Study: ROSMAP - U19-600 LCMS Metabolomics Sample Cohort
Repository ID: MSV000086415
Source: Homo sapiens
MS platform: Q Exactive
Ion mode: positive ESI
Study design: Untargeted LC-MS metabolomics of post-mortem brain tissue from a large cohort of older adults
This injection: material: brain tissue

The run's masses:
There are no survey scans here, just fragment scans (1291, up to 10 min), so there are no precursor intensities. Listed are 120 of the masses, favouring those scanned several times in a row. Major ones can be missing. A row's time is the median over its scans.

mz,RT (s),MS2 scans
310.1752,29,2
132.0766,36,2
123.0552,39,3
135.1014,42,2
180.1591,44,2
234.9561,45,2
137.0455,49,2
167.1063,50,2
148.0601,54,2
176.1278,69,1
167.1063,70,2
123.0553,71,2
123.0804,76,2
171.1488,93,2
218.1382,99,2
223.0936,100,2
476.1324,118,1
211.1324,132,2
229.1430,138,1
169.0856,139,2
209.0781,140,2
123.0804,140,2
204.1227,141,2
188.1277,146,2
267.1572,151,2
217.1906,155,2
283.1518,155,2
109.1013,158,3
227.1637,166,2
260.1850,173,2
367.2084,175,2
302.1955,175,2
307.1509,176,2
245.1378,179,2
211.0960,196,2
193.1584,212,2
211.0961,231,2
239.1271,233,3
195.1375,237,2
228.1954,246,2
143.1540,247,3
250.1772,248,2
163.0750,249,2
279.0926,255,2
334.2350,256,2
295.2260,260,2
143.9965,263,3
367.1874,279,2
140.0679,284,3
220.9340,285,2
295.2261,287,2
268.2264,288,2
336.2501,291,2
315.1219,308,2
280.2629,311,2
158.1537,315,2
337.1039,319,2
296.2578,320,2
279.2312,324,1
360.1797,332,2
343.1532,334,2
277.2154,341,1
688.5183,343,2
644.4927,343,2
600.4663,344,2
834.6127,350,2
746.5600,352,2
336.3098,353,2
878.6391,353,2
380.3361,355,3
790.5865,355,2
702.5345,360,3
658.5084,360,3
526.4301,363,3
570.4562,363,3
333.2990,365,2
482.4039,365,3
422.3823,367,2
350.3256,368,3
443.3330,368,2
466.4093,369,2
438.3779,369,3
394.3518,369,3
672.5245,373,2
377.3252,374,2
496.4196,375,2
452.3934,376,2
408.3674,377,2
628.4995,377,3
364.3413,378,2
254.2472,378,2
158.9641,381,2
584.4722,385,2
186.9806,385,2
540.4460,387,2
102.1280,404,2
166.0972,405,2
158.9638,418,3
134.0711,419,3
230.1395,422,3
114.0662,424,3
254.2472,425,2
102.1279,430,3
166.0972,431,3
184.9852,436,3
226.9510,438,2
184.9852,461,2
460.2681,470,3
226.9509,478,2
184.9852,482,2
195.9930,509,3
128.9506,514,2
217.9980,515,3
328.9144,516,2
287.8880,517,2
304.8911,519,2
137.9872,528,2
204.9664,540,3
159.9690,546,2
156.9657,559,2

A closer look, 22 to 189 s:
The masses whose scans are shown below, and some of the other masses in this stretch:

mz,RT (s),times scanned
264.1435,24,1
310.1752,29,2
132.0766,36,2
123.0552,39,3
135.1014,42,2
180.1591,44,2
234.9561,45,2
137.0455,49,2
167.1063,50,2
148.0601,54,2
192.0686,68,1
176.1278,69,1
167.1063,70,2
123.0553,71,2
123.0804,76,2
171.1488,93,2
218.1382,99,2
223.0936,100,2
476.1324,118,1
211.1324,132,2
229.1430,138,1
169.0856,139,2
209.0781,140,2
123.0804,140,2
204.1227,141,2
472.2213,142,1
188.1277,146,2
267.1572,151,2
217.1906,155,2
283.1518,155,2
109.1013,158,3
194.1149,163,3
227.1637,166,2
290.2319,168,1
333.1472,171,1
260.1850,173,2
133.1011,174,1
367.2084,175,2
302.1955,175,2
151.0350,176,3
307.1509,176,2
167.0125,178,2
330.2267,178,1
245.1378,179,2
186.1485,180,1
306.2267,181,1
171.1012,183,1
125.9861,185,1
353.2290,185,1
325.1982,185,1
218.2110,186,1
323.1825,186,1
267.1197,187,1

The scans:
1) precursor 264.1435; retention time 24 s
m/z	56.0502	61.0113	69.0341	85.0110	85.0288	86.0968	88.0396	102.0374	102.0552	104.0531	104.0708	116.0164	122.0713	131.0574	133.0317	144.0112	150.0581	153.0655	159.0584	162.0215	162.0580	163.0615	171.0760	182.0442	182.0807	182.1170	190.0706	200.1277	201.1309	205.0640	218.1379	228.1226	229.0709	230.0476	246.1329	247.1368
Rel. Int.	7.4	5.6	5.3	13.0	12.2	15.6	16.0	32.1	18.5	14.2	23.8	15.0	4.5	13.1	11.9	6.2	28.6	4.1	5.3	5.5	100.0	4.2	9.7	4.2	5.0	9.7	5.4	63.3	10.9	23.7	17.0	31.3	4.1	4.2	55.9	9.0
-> Ion formula probably C11H22NO6+. Confidence 0.70.

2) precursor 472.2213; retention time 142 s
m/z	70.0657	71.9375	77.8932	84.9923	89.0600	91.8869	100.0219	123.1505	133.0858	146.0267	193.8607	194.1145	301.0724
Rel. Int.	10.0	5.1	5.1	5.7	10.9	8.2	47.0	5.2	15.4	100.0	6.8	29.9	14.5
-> Small ions: 133.0858 C6H13O3+, 89.0600 C4H9O2+.

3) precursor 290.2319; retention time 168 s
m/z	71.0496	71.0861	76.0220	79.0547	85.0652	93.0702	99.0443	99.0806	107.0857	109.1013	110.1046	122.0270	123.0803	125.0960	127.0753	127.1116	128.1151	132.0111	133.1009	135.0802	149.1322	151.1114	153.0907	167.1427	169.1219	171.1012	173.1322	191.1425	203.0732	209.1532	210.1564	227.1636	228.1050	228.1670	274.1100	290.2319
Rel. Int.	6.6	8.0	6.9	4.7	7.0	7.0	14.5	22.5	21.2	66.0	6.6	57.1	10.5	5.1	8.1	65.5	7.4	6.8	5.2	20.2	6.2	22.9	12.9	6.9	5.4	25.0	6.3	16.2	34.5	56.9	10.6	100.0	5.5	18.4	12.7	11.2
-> Likely formula C15H28O4 ([M+NH4]+, ion C15H32NO4+). Confidence 0.83.

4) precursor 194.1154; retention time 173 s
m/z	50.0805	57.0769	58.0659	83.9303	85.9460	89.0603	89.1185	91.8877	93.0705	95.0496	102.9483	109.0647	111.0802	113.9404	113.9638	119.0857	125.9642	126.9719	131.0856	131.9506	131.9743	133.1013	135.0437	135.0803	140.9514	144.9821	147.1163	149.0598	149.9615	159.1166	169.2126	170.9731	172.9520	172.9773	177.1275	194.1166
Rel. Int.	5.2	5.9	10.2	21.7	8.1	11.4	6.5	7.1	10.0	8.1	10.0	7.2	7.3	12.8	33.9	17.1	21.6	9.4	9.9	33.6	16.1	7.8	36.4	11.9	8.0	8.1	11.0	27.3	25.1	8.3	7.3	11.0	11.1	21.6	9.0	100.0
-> Likely inorganic or metal-containing ion. A better scan would help confirm this. Confidence 0.76.

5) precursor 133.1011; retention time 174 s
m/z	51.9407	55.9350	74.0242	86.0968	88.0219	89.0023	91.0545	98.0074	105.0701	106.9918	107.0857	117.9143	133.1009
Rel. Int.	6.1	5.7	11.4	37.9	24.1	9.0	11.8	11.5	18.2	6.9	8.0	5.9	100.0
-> Precursor loses C2H4 to 105.0701, C3H6 to 91.0545. Small ions: 107.0857 C8H11+, 105.0701 C8H9+, 91.0545 C7H7+.

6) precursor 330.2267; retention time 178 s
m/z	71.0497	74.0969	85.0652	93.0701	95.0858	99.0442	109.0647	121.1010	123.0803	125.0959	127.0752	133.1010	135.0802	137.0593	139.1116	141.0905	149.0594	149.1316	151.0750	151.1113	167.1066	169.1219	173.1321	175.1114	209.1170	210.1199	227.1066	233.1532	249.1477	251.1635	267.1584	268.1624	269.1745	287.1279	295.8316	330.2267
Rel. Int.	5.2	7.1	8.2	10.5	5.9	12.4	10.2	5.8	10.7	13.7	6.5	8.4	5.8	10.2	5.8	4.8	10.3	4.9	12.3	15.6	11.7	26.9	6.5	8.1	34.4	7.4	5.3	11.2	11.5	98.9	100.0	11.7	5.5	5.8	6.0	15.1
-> Assigned product ions: 267.1584 C15H23O4+, 251.1635 C15H23O3+, 169.1219 C10H17O2+, 151.1113 C10H15O+. Likely formula C17H28O5 ([M+NH4]+, ion C17H32NO5+). Confidence 0.83.
Candidates for C17H28O5 [M+NH4]+, with the chance of each: Arteether, CCOC1OC2OC3(C)CCC4C(C)CCC(C1C)C24OO3, p=22% | none of these, p=78%

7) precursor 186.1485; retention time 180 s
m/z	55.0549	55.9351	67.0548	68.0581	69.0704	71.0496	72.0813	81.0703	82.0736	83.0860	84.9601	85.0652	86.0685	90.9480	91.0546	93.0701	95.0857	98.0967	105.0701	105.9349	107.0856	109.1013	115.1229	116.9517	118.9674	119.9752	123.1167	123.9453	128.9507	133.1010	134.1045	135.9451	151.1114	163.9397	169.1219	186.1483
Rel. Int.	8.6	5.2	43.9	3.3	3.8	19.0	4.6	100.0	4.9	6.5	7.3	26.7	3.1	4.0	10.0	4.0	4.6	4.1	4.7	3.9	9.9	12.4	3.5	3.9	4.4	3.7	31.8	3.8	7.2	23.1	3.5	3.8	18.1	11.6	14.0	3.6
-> Likely formula C10H16O2 ([M+NH4]+, ion C10H20NO2+). Confidence 0.80.

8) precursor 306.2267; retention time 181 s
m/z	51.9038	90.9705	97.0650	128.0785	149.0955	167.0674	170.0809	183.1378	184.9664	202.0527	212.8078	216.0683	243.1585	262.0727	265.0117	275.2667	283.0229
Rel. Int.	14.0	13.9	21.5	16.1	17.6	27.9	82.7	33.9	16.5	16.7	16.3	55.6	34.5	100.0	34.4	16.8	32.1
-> Ion formula probably C15H32NO5+. A better scan would help confirm this. Much of the strong signal is not assigned to this ion.

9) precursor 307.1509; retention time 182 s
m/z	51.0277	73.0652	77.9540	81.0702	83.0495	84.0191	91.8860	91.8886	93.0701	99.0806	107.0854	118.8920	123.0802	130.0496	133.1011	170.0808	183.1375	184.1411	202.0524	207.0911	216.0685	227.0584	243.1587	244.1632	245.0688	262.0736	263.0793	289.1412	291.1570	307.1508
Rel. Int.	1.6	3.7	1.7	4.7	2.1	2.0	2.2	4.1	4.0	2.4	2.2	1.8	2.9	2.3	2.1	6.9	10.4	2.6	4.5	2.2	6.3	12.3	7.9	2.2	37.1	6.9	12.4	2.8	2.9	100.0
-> Ion formula probably C15H24NaO5+. A better scan would help confirm this.

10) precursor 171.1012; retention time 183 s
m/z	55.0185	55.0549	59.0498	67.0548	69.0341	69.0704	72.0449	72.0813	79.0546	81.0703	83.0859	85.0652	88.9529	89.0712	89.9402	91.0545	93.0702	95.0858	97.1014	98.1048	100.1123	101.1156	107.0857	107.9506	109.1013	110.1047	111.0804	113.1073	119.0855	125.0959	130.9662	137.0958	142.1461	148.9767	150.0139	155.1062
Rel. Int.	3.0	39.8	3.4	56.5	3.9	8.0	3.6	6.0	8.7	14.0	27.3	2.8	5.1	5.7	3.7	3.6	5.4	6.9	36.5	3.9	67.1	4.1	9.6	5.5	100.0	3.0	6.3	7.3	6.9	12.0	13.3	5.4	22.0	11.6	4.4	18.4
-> Assigned ions: 109.1013 C8H13+, 67.0548 C5H7+. Likely formula C9H14O3 ([M+H]+, ion C9H15O3+). Confidence 0.80.

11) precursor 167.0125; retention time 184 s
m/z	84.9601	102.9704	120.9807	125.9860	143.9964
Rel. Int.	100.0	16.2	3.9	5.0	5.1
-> Likely inorganic or metal-containing ion. Confidence 0.80.

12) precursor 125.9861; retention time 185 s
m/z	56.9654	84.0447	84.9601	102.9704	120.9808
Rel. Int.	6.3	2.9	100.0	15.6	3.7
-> Likely calcium adduct ion: CaC3H4NO2+. Confidence 0.65.

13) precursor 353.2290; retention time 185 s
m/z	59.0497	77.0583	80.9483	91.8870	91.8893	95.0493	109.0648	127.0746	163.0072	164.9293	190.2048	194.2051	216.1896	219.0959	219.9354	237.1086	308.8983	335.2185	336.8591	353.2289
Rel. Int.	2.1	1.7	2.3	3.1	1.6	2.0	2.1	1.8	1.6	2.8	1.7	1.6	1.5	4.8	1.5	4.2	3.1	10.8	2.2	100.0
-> Ion formula probably C18H34NaO5+. A better scan would help confirm this.

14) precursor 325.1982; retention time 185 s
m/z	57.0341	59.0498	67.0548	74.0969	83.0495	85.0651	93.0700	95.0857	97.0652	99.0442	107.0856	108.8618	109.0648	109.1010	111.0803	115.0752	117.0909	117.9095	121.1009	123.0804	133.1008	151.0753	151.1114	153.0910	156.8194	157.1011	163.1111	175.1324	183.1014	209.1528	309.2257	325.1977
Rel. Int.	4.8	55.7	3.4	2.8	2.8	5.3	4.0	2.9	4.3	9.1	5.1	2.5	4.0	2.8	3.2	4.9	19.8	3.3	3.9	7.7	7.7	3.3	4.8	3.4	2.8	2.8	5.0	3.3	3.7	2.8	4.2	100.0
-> Likely formula C16H30O5 ([M+Na]+, ion C16H30NaO5+). Another ion of the same compound would help confirm this. Confidence 0.73.

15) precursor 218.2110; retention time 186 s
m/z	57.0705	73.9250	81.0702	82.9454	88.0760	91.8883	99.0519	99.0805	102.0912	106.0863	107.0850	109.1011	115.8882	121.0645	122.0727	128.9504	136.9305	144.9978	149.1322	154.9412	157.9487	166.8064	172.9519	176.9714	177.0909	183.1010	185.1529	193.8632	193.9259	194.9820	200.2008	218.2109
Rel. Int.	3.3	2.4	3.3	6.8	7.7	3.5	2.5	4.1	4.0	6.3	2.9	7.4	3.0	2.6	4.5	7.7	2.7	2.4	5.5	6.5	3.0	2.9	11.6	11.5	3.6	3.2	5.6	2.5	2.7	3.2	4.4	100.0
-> Ion formula probably C12H28NO2+.

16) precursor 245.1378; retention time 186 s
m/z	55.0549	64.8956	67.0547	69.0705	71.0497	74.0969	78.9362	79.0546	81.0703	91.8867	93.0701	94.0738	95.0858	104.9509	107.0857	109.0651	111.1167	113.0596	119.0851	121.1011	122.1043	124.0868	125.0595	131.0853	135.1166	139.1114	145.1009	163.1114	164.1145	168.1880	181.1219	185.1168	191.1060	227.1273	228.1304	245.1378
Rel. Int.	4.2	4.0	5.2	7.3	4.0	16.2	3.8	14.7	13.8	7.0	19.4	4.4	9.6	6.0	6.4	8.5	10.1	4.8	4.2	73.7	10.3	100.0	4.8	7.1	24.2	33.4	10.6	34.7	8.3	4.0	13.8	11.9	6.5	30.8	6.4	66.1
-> Likely formula C12H20O5 ([M+H]+, ion C12H21O5+). Confidence 0.89.
Candidates for C12H20O5 [M+H]+, with the chance of each: Pandangolide 1a, CC1CCCCCC(O)C(=O)C(O)CC(=O)O1, p=9% | 6-[5-(carboxymethyl)oxolan-2-yl]hexanoic acid, O=C(O)CCCCCC1CCC(CC(=O)O)O1, p=5% | O=C(O)CCCCCCCC1OC(=O)CC1O, p=3% | none of these, p=83%

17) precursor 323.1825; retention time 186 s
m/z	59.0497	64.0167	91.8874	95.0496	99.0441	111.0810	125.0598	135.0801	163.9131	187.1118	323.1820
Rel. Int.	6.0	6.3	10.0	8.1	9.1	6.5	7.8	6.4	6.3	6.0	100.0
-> Ion formula probably C16H28NaO5+. Another ion of the same compound would help confirm this. Confidence 0.75.

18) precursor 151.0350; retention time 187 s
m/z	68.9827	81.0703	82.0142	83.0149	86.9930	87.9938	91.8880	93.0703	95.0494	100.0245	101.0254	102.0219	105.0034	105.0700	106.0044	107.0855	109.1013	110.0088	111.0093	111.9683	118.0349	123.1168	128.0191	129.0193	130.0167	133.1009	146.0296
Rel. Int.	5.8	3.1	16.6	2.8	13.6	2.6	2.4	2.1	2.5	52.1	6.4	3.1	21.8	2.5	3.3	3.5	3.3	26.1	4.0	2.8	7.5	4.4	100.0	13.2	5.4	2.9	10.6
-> Likely magnesium adduct ion: MgC5H7N2O2+. Confidence 0.79.

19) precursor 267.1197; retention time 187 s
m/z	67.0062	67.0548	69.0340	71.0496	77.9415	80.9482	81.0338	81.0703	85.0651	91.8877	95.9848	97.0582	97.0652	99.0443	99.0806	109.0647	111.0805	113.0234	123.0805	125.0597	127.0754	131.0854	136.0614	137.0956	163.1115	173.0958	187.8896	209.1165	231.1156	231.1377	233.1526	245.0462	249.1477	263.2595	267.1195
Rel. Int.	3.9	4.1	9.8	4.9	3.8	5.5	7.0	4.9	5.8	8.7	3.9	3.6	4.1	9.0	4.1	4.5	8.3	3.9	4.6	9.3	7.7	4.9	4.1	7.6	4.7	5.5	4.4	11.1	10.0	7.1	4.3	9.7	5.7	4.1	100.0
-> Likely formula C12H20O5 ([M+Na]+, ion C12H20NaO5+). A better scan would help confirm this. Confidence 0.77.

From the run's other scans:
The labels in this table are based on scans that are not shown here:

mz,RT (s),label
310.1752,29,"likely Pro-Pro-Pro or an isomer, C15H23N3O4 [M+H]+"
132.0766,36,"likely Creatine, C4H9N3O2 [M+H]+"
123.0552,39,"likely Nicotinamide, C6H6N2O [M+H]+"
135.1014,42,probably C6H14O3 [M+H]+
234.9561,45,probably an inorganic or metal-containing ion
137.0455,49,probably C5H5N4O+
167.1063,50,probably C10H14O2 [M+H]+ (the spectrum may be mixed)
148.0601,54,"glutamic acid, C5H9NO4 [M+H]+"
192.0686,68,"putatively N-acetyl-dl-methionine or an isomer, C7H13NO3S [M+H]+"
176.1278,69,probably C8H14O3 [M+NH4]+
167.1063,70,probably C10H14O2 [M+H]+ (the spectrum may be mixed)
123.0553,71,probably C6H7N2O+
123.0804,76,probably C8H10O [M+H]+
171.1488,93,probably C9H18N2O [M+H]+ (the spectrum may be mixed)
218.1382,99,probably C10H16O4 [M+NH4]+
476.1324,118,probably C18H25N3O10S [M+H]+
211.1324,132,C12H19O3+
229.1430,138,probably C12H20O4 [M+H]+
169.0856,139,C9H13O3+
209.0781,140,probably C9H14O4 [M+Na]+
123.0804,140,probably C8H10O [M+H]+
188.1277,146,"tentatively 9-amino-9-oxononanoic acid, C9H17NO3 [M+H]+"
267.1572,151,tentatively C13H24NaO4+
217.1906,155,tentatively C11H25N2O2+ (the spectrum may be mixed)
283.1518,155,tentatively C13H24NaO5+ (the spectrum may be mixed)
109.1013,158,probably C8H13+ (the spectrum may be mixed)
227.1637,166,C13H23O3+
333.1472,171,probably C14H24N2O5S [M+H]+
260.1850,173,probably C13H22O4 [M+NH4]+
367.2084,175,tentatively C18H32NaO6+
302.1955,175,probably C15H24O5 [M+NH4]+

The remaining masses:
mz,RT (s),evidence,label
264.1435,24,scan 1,tentatively C11H22NO6+
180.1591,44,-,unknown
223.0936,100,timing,probably [M+Na]+ of the molecule that gives 218.1382 (C10H16O4)
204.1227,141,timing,probably [M+NH4]+ of the molecule that gives 209.0781 (C9H14O4)
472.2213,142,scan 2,unknown
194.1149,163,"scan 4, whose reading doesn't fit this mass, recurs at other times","unknown (perhaps background, or a peak's tail)"
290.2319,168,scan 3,probably C15H28O4 [M+NH4]+
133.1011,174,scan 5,unknown
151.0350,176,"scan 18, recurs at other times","probably a magnesium adduct ion (perhaps background, or a peak's tail)"
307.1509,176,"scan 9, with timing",probably [M+Na]+ of the molecule that gives 302.1955 (C15H24O5)
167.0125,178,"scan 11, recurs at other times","probably an inorganic or metal-containing ion (perhaps background, or a peak's tail)"
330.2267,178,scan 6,probably C17H28O5 [M+NH4]+
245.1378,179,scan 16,probably C12H20O5 [M+H]+
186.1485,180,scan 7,probably C10H16O2 [M+NH4]+
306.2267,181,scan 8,tentatively C15H32NO5+ (the spectrum may be mixed)
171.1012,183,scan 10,probably C9H14O3 [M+H]+
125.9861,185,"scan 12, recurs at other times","probably a calcium adduct ion (perhaps background, or a peak's tail)"
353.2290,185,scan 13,tentatively C18H34NaO5+
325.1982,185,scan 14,probably C16H30O5 [M+Na]+
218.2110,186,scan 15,tentatively C12H28NO2+
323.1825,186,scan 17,tentatively C16H28NaO5+
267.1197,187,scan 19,probably C12H20O5 [M+Na]+

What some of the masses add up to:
- At 99 s, 2 masses probably come from one molecule, C10H16O4: 218.1382 [M+NH4]+ and 223.0936 [M+Na]+.
- At 140 s, 2 masses probably come from one molecule, C9H14O4: 209.0781 [M+Na]+ and 204.1227 [M+NH4]+.
- At 175 s, 2 masses probably come from one molecule, C15H24O5: 302.1955 [M+NH4]+ and 307.1509 [M+Na]+.